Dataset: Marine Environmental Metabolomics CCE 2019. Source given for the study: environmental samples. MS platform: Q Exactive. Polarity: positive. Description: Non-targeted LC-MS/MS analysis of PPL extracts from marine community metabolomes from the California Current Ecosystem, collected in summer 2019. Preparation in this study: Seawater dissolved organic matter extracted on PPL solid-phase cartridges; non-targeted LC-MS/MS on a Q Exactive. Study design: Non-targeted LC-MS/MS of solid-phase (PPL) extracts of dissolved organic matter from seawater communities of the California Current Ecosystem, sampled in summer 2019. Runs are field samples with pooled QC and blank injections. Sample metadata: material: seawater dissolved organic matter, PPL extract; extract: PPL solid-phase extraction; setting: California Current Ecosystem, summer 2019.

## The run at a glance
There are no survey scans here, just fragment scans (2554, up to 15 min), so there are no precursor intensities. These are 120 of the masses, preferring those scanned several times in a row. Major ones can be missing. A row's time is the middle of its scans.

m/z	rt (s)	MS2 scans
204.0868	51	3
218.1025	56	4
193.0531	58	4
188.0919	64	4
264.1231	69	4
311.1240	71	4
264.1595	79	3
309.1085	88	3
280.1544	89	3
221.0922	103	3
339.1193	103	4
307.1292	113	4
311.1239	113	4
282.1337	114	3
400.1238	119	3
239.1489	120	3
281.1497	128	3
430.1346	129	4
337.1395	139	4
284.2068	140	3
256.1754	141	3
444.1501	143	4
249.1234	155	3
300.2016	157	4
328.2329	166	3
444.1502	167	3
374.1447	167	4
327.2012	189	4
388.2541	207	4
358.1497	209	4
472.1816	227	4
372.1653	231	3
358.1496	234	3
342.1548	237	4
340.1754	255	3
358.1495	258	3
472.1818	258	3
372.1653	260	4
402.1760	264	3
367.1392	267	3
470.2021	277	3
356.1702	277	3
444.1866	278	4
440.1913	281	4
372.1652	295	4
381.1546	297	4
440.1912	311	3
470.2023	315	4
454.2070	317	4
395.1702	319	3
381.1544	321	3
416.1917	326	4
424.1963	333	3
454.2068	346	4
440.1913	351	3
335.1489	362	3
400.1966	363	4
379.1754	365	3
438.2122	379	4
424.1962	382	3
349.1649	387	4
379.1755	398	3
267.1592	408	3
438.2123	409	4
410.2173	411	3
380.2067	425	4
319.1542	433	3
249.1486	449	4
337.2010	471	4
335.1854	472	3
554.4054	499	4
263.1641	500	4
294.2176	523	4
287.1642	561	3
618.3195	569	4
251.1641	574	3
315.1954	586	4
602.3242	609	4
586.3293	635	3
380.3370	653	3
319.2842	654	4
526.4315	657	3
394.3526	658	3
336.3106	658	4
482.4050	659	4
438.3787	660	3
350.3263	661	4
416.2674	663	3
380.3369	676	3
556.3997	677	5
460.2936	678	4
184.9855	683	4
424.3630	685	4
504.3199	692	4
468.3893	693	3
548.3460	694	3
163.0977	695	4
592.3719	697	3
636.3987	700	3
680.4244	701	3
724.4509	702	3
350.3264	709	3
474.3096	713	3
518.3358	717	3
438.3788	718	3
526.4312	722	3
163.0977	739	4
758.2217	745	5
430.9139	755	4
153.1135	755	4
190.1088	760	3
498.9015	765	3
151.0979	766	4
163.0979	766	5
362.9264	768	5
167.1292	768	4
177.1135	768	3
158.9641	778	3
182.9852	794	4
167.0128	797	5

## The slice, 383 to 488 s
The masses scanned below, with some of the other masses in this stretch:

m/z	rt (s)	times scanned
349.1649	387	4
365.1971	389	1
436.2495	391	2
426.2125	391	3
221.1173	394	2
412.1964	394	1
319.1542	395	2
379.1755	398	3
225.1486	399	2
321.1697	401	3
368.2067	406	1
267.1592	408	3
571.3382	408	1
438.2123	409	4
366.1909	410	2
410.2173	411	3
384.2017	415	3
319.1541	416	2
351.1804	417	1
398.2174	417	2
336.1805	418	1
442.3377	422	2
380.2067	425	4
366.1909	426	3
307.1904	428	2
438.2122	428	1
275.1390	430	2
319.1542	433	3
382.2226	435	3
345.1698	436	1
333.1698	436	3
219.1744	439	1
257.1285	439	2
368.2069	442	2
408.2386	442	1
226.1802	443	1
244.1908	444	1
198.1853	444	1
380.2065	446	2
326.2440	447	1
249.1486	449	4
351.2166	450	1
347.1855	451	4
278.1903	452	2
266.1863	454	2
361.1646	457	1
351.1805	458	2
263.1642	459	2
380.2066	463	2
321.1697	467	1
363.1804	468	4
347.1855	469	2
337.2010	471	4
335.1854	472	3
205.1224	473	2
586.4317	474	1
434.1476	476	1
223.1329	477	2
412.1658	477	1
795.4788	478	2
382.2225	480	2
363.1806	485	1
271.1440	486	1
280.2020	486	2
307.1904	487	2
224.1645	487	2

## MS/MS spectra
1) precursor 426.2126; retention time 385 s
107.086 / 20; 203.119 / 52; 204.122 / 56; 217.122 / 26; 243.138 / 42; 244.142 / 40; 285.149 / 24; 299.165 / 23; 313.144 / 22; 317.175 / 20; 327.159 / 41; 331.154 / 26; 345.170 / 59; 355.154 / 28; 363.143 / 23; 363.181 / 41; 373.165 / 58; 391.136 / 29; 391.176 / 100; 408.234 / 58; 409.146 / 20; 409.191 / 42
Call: Ion C21H32NO8+, likely [M+NH4]+ of C21H28O8; structure open.
Annotated peaks:
- 107.086 = C8H11+
- 217.122 = C14H17O2+
- 243.138 = C16H19O2+ (C5H13NO6 lost)
- 285.149 = C18H21O3+
- 299.165 = C19H23O3+
- 313.144 = C19H21O4+
- 317.175 = C19H25O4+ (C2H7NO4 lost)
- 327.159 = C20H23O4+
- 331.154 = C19H23O5+
- 345.170 = C20H25O5+
- 355.154 = C21H23O5+
- 363.181 = C20H27O6+ (CH5NO2 lost)
- 373.165 = C21H25O6+ (2 H2O + NH3 lost)
- 391.176 = C21H27O7+ (H2O + NH3 lost)

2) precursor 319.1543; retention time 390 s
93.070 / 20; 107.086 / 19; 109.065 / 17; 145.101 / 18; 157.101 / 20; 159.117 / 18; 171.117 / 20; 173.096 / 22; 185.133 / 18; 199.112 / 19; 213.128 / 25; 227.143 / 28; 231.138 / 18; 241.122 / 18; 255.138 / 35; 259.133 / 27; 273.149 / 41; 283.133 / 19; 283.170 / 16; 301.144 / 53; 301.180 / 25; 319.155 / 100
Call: Ion formula C18H23O5+; adduct and structure open.
Annotated peaks:
- 93.070 = C7H9+
- 107.086 = C8H11+
- 109.065 = C7H9O+
- 157.101 = C12H13+ (C6H10O5 lost)
- 159.117 = C12H15+ (C6H8O5 lost)
- 171.117 = C13H15+ (C5H8O5 lost)
- 173.096 = C12H13O+ (C6H10O4 lost)
- 185.133 = C14H17+ (C4H6O5 lost)
- 199.112 = C14H15O+ (C4H8O4 lost)
- 213.128 = C15H17O+ (C3H6O4 lost)
- 227.143 = C16H19O+ (C2H4O4 lost)
- 231.138 = C15H19O2+ (C3H4O3 lost)
- 241.122 = C16H17O2+ (C2H6O3 lost)
- 259.133 = C16H19O3+ (C2H4O2 lost)
- 273.149 = C17H21O3+ (CH2O2 lost)
- 283.133 = C18H19O3+ (2 H2O lost)
- 301.144 = C18H21O4+ (H2O lost)
- 319.155 = C18H23O5+ precursor

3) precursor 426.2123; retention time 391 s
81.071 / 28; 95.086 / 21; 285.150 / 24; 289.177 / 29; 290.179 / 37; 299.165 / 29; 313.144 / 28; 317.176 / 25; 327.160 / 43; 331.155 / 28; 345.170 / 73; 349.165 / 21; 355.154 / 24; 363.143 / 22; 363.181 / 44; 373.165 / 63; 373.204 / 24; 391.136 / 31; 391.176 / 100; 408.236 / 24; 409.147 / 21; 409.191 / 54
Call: Ion C21H32NO8+, likely [M+NH4]+ of C21H28O8; structure open.
Annotated peaks:
- 81.071 = C6H9+
- 95.086 = C7H11+
- 285.150 = C18H21O3+
- 299.165 = C19H23O3+
- 313.144 = C19H21O4+
- 317.176 = C19H25O4+ (C2H7NO4 lost)
- 327.160 = C20H23O4+
- 331.155 = C19H23O5+
- 345.170 = C20H25O5+
- 349.165 = C19H25O6+ (C2H7NO2 lost)
- 355.154 = C21H23O5+
- 363.181 = C20H27O6+ (CH5NO2 lost)
- 373.165 = C21H25O6+ (2 H2O + NH3 lost)
- 391.176 = C21H27O7+ (H2O + NH3 lost)

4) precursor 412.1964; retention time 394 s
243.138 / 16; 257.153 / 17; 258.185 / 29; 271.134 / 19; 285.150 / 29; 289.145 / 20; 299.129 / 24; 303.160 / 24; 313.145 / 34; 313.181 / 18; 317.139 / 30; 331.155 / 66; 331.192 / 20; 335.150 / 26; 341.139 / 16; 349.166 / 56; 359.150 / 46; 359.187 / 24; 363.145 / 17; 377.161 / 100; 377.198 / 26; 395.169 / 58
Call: Ion formula C20H30NO8+; adduct and structure open.
Annotated peaks:
- 243.138 = C16H19O2+ (C4H11NO6 lost)
- 258.185 = C17H24NO+ (C3H6O7 lost)
- 271.134 = C17H19O3+
- 285.150 = C18H21O3+
- 289.145 = C17H21O4+ (C3H9NO4 lost)
- 299.129 = C18H19O4+
- 303.160 = C18H23O4+ (C2H7NO4 lost)
- 313.145 = C19H21O4+
- 317.139 = C18H21O5+
- 331.155 = C19H23O5+
- 335.150 = C18H23O6+ (C2H7NO2 lost)
- 341.139 = C20H21O5+
- 349.166 = C19H25O6+ (CH5NO2 lost)
- 359.150 = C20H23O6+ (2 H2O + NH3 lost)
- 363.145 = C19H23O7+
- 377.161 = C20H25O7+ (H2O + NH3 lost)

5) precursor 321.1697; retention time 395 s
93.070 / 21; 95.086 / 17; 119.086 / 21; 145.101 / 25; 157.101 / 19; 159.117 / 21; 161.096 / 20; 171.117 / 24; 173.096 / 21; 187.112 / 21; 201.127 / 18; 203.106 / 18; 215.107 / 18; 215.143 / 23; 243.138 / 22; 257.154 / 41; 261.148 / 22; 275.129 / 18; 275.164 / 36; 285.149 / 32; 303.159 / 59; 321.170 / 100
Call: Ion formula C18H25O5+; adduct and structure open.
Annotated peaks:
- 93.070 = C7H9+
- 95.086 = C7H11+
- 119.086 = C9H11+
- 157.101 = C12H13+ (C6H12O5 lost)
- 159.117 = C12H15+ (C6H10O5 lost)
- 161.096 = C11H13O+ (C7H12O4 lost)
- 171.117 = C13H15+ (C5H10O5 lost)
- 173.096 = C12H13O+ (C6H12O4 lost)
- 187.112 = C13H15O+ (C5H10O4 lost)
- 201.127 = C14H17O+ (C4H8O4 lost)
- 203.106 = C13H15O2+ (C5H10O3 lost)
- 215.107 = C14H15O2+ (C4H10O3 lost)
- 215.143 = C15H19O+ (C3H6O4 lost)
- 243.138 = C16H19O2+ (C2H6O3 lost)
- 257.154 = C17H21O2+ (CH2O2 + H2O lost)
- 261.148 = C16H21O3+ (C2H4O2 lost)
- 275.129 = C16H19O4+ (C2H6O lost)
- 275.164 = C17H23O3+ (CH2O2 lost)
- 285.149 = C18H21O3+ (2 H2O lost)
- 303.159 = C18H23O4+ (H2O lost)
- 321.170 = C18H25O5+ precursor

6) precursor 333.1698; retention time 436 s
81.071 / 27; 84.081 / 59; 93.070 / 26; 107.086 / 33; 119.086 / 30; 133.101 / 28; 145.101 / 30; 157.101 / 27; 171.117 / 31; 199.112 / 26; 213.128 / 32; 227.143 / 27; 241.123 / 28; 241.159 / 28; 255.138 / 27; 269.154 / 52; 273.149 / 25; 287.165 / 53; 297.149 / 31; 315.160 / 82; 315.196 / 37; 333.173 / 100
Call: Neutral losses: H2O to 315.160, CH2O2 to 287.165, CH2O2 + H2O to 269.154, C6H10O5 to 171.117. By mass alone: 171.117 C13H15+, 119.086 C9H11+, 107.086 C8H11+, 93.070 C7H9+, 84.081 C5H10N+, 81.071 C6H9+. Commonly read as 84.081 (lysine or pipecolate immonium), though other structures fit.

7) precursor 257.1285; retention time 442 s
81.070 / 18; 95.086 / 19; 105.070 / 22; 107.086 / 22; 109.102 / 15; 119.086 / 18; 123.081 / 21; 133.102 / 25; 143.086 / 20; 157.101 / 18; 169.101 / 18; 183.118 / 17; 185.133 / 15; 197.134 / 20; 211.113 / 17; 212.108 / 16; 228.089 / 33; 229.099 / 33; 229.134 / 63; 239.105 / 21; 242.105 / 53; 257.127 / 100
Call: Neutral losses: CO to 229.134, CH3NO to 212.108. By mass alone: 169.101 C13H13+, 157.101 C12H13+, 143.086 C11H11+, 123.081 C8H11O+, 119.086 C9H11+, 109.102 C8H13+, 107.086 C8H11+, 105.070 C8H9+, 95.086 C7H11+, 81.070 C6H9+.

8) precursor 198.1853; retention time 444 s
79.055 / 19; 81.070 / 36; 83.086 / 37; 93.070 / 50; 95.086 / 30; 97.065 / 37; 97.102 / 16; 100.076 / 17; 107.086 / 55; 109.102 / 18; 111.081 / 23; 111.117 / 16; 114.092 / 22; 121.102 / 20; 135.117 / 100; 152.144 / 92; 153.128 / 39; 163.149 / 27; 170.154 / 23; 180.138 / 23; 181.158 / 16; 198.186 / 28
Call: Ion C12H24NO+, likely [M+H]+ of C12H23NO; structure open.
Annotated peaks:
- 79.055 = C6H7+
- 81.070 = C6H9+ (C6H15NO lost)
- 83.086 = C6H11+ (C6H13NO lost)
- 93.070 = C7H9+
- 95.086 = C7H11+ (C5H13NO lost)
- 97.065 = C6H9O+ (C6H15N lost)
- 97.102 = C7H13+ (C5H11NO lost)
- 100.076 = C5H10NO+ (C7H14 lost)
- 107.086 = C8H11+
- 109.102 = C8H13+ (C4H11NO lost)
- 111.081 = C7H11O+ (C5H13N lost)
- 111.117 = C8H15+ (C4H9NO lost)
- 114.092 = C6H12NO+ (C6H12 lost)
- 135.117 = C10H15+
- 152.144 = C10H18N+ (C2H6O lost)
- 153.128 = C10H17O+ (C2H7N lost)
- 163.149 = C12H19+ (H2O + NH3 lost)
- 170.154 = C10H20NO+ (C2H4 lost)
- 181.158 = C12H21O+ (NH3 lost)
- 198.186 = C12H24NO+ precursor

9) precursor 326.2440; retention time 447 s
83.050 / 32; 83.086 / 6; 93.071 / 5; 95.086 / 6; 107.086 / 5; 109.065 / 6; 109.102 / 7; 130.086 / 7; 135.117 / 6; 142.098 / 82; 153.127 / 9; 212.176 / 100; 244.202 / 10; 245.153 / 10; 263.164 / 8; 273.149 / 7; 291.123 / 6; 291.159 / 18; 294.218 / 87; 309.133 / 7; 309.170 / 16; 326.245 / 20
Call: Ion C17H32N3O3+, likely [M+H]+ of C17H31N3O3; structure open.
Possible structures for C17H31N3O3 [M+H]+ (probability):
- 0.20 methyl 5-(2-amino-4,4-dibutyl-5-oxoimidazol-1-yl)pentanoate, CCCCC1(CCCC)N=C(N)N(CCCCC(=O)OC)C1=O
- 0.80 other
Annotated peaks:
- 83.050 = C5H7O+
- 83.086 = C6H11+
- 93.071 = C7H9+
- 95.086 = C7H11+
- 107.086 = C8H11+
- 109.065 = C7H9O+
- 109.102 = C8H13+
- 130.086 = C6H12NO2+ (C11H20N2O lost)
- 135.117 = C10H15+ (C7H17N3O3 lost)
- 142.098 = C6H12N3O+ (C11H20O2 lost)
- 153.127 = C10H17O+ (C7H15N3O2 lost)
- 212.176 = C11H22N3O+ (C6H10O2 lost)
- 244.202 = C12H26N3O2+ (C5H6O lost)
- 294.218 = C16H28N3O2+ (CH4O lost)
- 326.245 = C17H32N3O3+ precursor

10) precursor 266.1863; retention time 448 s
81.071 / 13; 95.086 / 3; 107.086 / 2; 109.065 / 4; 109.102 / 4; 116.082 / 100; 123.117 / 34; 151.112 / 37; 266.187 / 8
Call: Tentative composition C14H24N3O2+.
Annotated peaks:
- 81.071 = C6H9+ (C8H15N3O2 lost)
- 109.065 = C7H9O+ (C7H15N3O lost)
- 109.102 = C8H13+ (C6H11N3O2 lost)
- 116.082 = C4H10N3O+ (C10H14O lost)
- 123.117 = C9H15+ (C5H9N3O2 lost)
- 151.112 = C10H15O+ (C4H9N3O lost)
- 266.187 = C14H24N3O2+ precursor

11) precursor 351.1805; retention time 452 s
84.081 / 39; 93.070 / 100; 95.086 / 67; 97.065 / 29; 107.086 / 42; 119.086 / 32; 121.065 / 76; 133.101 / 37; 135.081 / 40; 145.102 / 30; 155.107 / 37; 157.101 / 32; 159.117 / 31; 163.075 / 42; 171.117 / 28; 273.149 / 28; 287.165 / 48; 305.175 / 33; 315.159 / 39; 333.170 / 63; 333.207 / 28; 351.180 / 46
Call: Neutral losses: H2O to 333.170, 2 H2O to 315.159, CH2O2 to 305.175, CH2O2 + H2O to 287.165. By mass alone: 171.117 C13H15+, 159.117 C12H15+, 157.101 C12H13+, 155.107 C9H15O2+, 135.081 C9H11O+, 121.065 C8H9O+, 119.086 C9H11+, 107.086 C8H11+, 97.065 C6H9O+, 95.086 C7H11+, 93.070 C7H9+, 84.081 C5H10N+. Commonly read as 84.081 (lysine or pipecolate immonium), though other structures fit.

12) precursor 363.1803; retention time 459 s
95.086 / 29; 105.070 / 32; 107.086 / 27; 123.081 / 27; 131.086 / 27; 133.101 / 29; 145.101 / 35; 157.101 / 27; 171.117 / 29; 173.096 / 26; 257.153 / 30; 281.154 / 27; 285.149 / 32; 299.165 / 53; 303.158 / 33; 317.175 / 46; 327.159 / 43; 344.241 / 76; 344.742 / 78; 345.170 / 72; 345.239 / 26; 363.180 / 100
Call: Ion C20H27O6+, likely [M+H]+ of C20H26O6; structure open.
Annotated peaks:
- 95.086 = C7H11+
- 105.070 = C8H9+
- 107.086 = C8H11+
- 123.081 = C8H11O+
- 131.086 = C10H11+
- 157.101 = C12H13+
- 171.117 = C13H15+ (C7H12O6 lost)
- 173.096 = C12H13O+ (C8H14O5 lost)
- 281.154 = C19H21O2+
- 285.149 = C18H21O3+ (C2H6O3 lost)
- 299.165 = C19H23O3+ (CH2O2 + H2O lost)
- 317.175 = C19H25O4+ (CH2O2 lost)
- 327.159 = C20H23O4+ (2 H2O lost)
- 345.170 = C20H25O5+ (H2O lost)
- 363.180 = C20H27O6+ precursor

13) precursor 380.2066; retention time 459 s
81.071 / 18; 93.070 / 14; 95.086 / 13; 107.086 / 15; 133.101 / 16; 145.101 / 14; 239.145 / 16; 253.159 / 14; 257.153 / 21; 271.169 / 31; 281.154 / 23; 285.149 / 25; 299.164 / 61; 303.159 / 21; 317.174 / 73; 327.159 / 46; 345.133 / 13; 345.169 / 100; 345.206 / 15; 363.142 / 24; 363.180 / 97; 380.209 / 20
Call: Ion C20H30NO6+, likely [M+NH4]+ of C20H26O6; structure open.
Annotated peaks:
- 81.071 = C6H9+
- 93.070 = C7H9+
- 95.086 = C7H11+
- 107.086 = C8H11+
- 253.159 = C18H21O+
- 257.153 = C17H21O2+ (C3H9NO4 lost)
- 271.169 = C18H23O2+ (C2H7NO4 lost)
- 281.154 = C19H21O2+
- 285.149 = C18H21O3+
- 299.164 = C19H23O3+
- 303.159 = C18H23O4+ (C2H7NO2 lost)
- 363.180 = C20H27O6+ (NH3 lost)
- 380.209 = C20H30NO6+ precursor

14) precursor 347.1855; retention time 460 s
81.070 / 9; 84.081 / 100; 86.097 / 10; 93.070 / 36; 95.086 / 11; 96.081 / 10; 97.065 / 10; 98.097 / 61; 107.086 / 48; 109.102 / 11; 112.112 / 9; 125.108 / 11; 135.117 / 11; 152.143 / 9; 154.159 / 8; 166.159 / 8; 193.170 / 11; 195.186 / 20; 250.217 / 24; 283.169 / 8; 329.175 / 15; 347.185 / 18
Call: Neutral losses: H2O to 329.175. By mass alone: 166.159 C11H20N+, 154.159 C10H20N+, 152.143 C10H18N+, 135.117 C10H15+, 125.108 C7H13N2+, 112.112 C7H14N+, 109.102 C8H13+, 107.086 C8H11+, 98.097 C6H12N+, 97.065 C6H9O+, 96.081 C6H10N+, 95.086 C7H11+, 93.070 C7H9+, 86.097 C5H12N+, 84.081 C5H10N+, 81.070 C6H9+. Commonly read as 84.081 (lysine or pipecolate immonium), though other structures fit.

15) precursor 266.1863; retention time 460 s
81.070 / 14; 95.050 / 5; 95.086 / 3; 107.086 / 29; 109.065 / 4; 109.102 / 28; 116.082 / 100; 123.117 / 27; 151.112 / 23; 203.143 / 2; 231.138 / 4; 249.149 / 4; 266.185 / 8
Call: Tentative composition C14H24N3O2+.
Annotated peaks:
- 81.070 = C6H9+ (C8H15N3O2 lost)
- 95.050 = C6H7O+ (C8H17N3O lost)
- 107.086 = C8H11+ (C6H13N3O2 lost)
- 109.102 = C8H13+ (C6H11N3O2 lost)
- 116.082 = C4H10N3O+ (C10H14O lost)
- 123.117 = C9H15+ (C5H9N3O2 lost)
- 151.112 = C10H15O+ (C4H9N3O lost)
- 266.185 = C14H24N3O2+ precursor

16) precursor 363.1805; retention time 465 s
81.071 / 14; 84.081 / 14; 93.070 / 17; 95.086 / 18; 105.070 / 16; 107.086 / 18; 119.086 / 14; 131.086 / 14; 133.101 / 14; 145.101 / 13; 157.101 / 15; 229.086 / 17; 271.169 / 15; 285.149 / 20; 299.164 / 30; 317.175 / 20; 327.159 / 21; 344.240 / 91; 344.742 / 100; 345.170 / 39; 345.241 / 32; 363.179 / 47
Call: Neutral losses: H2O to 345.170, 2 H2O to 327.159, CH2O2 to 317.175, CH2O2 + H2O to 299.164. By mass alone: 157.101 C12H13+, 131.086 C10H11+, 119.086 C9H11+, 107.086 C8H11+, 105.070 C8H9+, 95.086 C7H11+, 93.070 C7H9+, 84.081 C5H10N+, 81.071 C6H9+.

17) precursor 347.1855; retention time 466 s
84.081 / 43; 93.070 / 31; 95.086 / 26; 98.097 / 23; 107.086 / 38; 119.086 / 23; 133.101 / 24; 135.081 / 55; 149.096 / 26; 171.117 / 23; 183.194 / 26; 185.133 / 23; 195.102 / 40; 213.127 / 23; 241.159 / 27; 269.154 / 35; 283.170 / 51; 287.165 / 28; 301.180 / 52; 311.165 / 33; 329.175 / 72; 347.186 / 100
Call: Neutral losses: H2O to 329.175, 2 H2O to 311.165, CH2O2 to 301.180, CH2O2 + H2O to 283.170. By mass alone: 171.117 C13H15+, 149.096 C10H13O+, 135.081 C9H11O+, 119.086 C9H11+, 107.086 C8H11+, 98.097 C6H12N+, 95.086 C7H11+, 93.070 C7H9+, 84.081 C5H10N+. Commonly read as 84.081 (lysine or pipecolate immonium), though other structures fit.

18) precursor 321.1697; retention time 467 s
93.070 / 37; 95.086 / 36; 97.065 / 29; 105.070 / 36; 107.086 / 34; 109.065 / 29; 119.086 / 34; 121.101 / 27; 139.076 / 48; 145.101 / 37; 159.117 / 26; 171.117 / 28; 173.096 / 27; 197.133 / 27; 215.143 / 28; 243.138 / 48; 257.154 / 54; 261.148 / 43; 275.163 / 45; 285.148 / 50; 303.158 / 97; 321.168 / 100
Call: Neutral losses: CH2O2 + H2O to 257.154, C6H10O5 to 159.117. By mass alone: 171.117 C13H15+, 159.117 C12H15+, 119.086 C9H11+, 109.065 C7H9O+, 107.086 C8H11+, 105.070 C8H9+, 97.065 C6H9O+, 95.086 C7H11+, 93.070 C7H9+.

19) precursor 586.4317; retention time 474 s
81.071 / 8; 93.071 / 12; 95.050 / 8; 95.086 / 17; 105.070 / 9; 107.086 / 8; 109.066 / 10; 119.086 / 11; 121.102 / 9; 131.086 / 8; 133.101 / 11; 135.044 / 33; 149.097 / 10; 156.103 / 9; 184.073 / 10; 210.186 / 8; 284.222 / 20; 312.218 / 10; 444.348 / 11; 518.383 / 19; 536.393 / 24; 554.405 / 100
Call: Ion C32H60NO8+, likely [M+H]+ of C32H59NO8; structure open.
Annotated peaks:
- 81.071 = C6H9+
- 93.071 = C7H9+
- 95.050 = C6H7O+
- 95.086 = C7H11+
- 105.070 = C8H9+
- 107.086 = C8H11+
- 109.066 = C7H9O+
- 119.086 = C9H11+
- 131.086 = C10H11+
- 135.044 = C8H7O2+
- 149.097 = C10H13O+
- 156.103 = C8H14NO2+
- 210.186 = C13H24NO+
- 284.222 = C16H30NO3+
- 312.218 = C17H30NO4+
- 554.405 = C31H56NO7+ (CH4O lost)

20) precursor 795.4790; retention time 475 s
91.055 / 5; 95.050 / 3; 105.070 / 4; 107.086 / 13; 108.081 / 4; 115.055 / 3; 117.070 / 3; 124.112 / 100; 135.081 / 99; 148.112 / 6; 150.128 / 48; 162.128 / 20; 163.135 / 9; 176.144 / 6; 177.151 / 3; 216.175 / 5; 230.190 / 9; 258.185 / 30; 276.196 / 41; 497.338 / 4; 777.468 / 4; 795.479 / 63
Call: By mass alone: 162.128 C11H16N+, 150.128 C10H16N+, 148.112 C10H14N+, 135.081 C9H11O+, 124.112 C8H14N+, 107.086 C8H11+, 91.055 C7H7+.

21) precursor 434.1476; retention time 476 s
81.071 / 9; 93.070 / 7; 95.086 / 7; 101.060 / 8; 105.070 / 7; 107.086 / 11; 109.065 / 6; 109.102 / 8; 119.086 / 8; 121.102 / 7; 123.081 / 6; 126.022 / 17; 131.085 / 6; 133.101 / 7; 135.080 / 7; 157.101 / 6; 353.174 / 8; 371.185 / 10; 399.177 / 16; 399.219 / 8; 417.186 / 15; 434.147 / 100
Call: [M+Na]+ of C25H21N3O3: Coelenteramide, O=C(Cc1ccc(O)cc1)Nc1ncc(-c2ccc(O)cc2)nc1Cc1ccccc1. Class: Benzene and substituted derivatives. Another ion of the same compound would help confirm this.
Annotated peaks:
- 81.071 = C6H9+
- 93.070 = C7H9+ from *Cc1ccccc1
- 95.086 = C7H11+
- 101.060 = C5H9O2+
- 105.070 = C8H9+
- 107.086 = C8H11+
- 109.065 = C7H9O+ from *Cc1ccc(O)cc1
- 109.102 = C8H13+
- 119.086 = C9H11+
- 123.081 = C8H11O+
- 131.085 = C10H11+
- 135.080 = C9H11O+
- 157.101 = C12H13+
- 434.147 = C25H21N3NaO3+ precursor

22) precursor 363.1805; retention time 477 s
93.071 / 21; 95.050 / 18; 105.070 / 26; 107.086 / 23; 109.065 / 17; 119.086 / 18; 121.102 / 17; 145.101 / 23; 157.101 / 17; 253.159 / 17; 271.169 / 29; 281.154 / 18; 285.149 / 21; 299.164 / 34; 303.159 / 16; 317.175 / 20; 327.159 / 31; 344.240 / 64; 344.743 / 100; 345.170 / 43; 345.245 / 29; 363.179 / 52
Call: Ion C20H27O6+, likely [M+H]+ of C20H26O6; structure open.
Annotated peaks:
- 93.071 = C7H9+
- 95.050 = C6H7O+
- 105.070 = C8H9+
- 107.086 = C8H11+
- 109.065 = C7H9O+
- 119.086 = C9H11+
- 157.101 = C12H13+
- 253.159 = C18H21O+ (C2H6O5 lost)
- 271.169 = C18H23O2+ (C2H4O4 lost)
- 281.154 = C19H21O2+
- 285.149 = C18H21O3+ (C2H6O3 lost)
- 299.164 = C19H23O3+ (CH2O2 + H2O lost)
- 303.159 = C18H23O4+ (C2H4O2 lost)
- 317.175 = C19H25O4+ (CH2O2 lost)
- 345.170 = C20H25O5+ (H2O lost)
- 363.179 = C20H27O6+ precursor

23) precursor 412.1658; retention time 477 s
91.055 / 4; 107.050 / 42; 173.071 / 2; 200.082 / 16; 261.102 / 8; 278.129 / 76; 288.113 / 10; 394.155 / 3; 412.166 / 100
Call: Comes out with scan 21, and together they fit one molecule, C25H21N3O3, as [M+Na]+ there and [M+H]+ here. [M+H]+ of Coelenteramide (C25H21N3O3); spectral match. OC(Cc1ccc(O)cc1)=Nc1ncc(-c2ccc(O)cc2)nc1Cc1ccccc1.
Annotated peaks:
- 91.055 = C7H7+ benzyl/tropylium
- 107.050 = C7H7O+ hydroxybenzyl
- 200.082 = C11H10N3O+
- 261.102 = C17H13N2O+ from *c1ncc(-c2ccc(O)cc2)nc1Cc1ccccc1
- 278.129 = C17H16N3O+ (C8H6O2 lost)
- 288.113 = C18H14N3O+ (C7H8O2 lost)
- 412.166 = C25H22N3O3+ precursor

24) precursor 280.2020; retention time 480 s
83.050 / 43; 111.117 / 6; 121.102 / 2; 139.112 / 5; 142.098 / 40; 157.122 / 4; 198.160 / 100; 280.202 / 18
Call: Ion C15H26N3O2+, likely [M+H]+ of C15H25N3O2; structure open.
Annotated peaks:
- 83.050 = C5H7O+ (C10H19N3O lost)
- 111.117 = C8H15+ (C7H11N3O2 lost)
- 139.112 = C9H15O+ (C6H11N3O lost)
- 142.098 = C6H12N3O+ (C9H14O lost)
- 198.160 = C10H20N3O+ (C5H6O lost)
- 280.202 = C15H26N3O2+ precursor

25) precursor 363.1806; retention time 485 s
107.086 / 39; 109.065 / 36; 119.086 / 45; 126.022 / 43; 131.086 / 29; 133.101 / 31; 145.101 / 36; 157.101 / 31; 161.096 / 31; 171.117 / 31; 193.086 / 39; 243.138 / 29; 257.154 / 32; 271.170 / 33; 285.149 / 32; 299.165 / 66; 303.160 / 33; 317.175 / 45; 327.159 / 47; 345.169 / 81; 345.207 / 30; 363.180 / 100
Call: Ion C20H27O6+, likely [M+H]+ of C20H26O6; structure open.
Annotated peaks:
- 107.086 = C8H11+
- 109.065 = C7H9O+
- 119.086 = C9H11+
- 131.086 = C10H11+
- 157.101 = C12H13+
- 161.096 = C11H13O+
- 171.117 = C13H15+ (C7H12O6 lost)
- 193.086 = C11H13O3+ (C9H14O3 lost)
- 257.154 = C17H21O2+ (C3H6O4 lost)
- 271.170 = C18H23O2+ (C2H4O4 lost)
- 285.149 = C18H21O3+ (C2H6O3 lost)
- 299.165 = C19H23O3+ (CH2O2 + H2O lost)
- 303.160 = C18H23O4+ (C2H4O2 lost)
- 317.175 = C19H25O4+ (CH2O2 lost)
- 363.180 = C20H27O6+ precursor

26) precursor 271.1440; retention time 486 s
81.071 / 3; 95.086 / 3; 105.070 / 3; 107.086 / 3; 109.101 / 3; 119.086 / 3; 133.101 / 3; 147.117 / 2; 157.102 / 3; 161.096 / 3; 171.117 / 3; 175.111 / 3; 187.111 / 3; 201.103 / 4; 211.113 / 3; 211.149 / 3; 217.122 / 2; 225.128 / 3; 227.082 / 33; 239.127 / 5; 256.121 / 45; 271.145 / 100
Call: Ion C16H19N2O2+, likely [M+H]+ of C16H18N2O2; structure open.
Annotated peaks:
- 81.071 = C6H9+ (C10H10N2O2 lost)
- 95.086 = C7H11+ (C9H8N2O2 lost)
- 105.070 = C8H9+ (C8H10N2O2 lost)
- 107.086 = C8H11+ (C8H8N2O2 lost)
- 109.101 = C8H13+ (C8H6N2O2 lost)
- 119.086 = C9H11+ (C7H8N2O2 lost)
- 147.117 = C11H15+ (C5H4N2O2 lost)
- 157.102 = C12H13+ (C4H6N2O2 lost)
- 161.096 = C11H13O+ (C5H6N2O lost)
- 171.117 = C13H15+ (C3H4N2O2 lost)
- 175.111 = C12H15O+ (C4H4N2O lost)
- 187.111 = C13H15O+ (C3H4N2O lost)
- 201.103 = C12H13N2O+ (C4H6O lost)
- 211.113 = C15H15O+ (CH4N2O lost)
- 217.122 = C14H17O2+ (C2H2N2 lost)
- 227.082 = C13H11N2O2+ (C3H8 lost)
- 256.121 = C15H16N2O2+•
- 271.145 = C16H19N2O2+ precursor

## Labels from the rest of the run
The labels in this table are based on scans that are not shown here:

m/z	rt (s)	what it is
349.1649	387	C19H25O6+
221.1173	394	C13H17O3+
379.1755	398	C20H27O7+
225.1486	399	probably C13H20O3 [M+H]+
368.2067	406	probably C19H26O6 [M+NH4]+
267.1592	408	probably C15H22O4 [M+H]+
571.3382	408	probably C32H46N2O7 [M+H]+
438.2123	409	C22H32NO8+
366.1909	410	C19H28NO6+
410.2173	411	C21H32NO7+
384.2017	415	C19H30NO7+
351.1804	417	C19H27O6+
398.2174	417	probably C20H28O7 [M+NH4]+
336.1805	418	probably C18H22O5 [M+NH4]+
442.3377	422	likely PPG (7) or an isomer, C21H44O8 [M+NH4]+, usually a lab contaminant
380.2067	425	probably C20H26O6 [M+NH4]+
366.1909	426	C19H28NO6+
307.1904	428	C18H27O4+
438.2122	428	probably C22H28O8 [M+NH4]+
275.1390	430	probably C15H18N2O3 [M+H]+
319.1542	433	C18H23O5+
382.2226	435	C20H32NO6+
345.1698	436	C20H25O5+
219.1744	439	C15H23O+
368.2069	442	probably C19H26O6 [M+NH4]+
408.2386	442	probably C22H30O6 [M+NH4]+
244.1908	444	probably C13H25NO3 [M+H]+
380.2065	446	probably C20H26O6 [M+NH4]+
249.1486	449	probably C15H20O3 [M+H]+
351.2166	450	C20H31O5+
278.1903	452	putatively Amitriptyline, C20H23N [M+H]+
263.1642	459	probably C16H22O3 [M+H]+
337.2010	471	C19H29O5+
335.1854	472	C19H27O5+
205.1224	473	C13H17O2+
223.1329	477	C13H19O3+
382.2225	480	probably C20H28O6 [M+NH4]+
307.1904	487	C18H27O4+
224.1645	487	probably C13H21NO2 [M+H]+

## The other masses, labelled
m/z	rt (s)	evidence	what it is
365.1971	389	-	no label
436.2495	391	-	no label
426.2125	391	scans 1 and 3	probably C21H28O8 [M+NH4]+
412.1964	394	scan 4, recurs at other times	C20H30NO8+ (perhaps background, or a peak's tail)
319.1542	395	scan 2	C18H23O5+
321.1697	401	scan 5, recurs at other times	C18H25O5+ (perhaps background, or a peak's tail)
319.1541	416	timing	probably [M+H]+ of the molecule that gives 336.1805 (C18H22O5)
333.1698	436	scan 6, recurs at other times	no label (perhaps background, or a peak's tail)
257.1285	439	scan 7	no label
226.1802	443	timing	probably [M+H-H2O]+ of the molecule that gives 244.1908 (C13H25NO3)
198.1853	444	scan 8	probably C12H23NO [M+H]+
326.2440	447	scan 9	probably C17H31N3O3 [M+H]+
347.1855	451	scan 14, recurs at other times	no label (perhaps background, or a peak's tail)
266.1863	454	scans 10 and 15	tentatively C14H24N3O2+
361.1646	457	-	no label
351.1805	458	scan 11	no label
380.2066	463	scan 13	probably C20H26O6 [M+NH4]+
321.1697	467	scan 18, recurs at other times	no label (perhaps background, or a peak's tail)
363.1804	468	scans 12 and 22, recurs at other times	probably C20H26O6 [M+H]+ (perhaps background, or a peak's tail)
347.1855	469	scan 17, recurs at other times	no label (perhaps background, or a peak's tail)
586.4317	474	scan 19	probably C32H59NO8 [M+H]+
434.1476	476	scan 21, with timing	probably [M+Na]+ of the molecule that gives 412.1658 (putatively Coelenteramide)
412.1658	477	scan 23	putatively Coelenteramide, C25H21N3O3 [M+H]+
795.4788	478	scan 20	no label
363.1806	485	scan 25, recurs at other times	probably C20H26O6 [M+H]+ (perhaps background, or a peak's tail)
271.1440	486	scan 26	probably C16H18N2O2 [M+H]+
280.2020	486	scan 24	probably C15H25N3O2 [M+H]+

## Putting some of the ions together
- At 418 s, 2 masses probably come from one molecule, C18H22O5: 336.1805 [M+NH4]+ and 319.1541 [M+H]+.
- At 444 s, 2 masses probably come from one molecule, C13H25NO3: 244.1908 [M+H]+ and 226.1802 [M+H-H2O]+.
- At 477 s, 2 masses probably come from one molecule, putatively Coelenteramide (C25H21N3O3): 412.1658 [M+H]+ and 434.1476 [M+Na]+.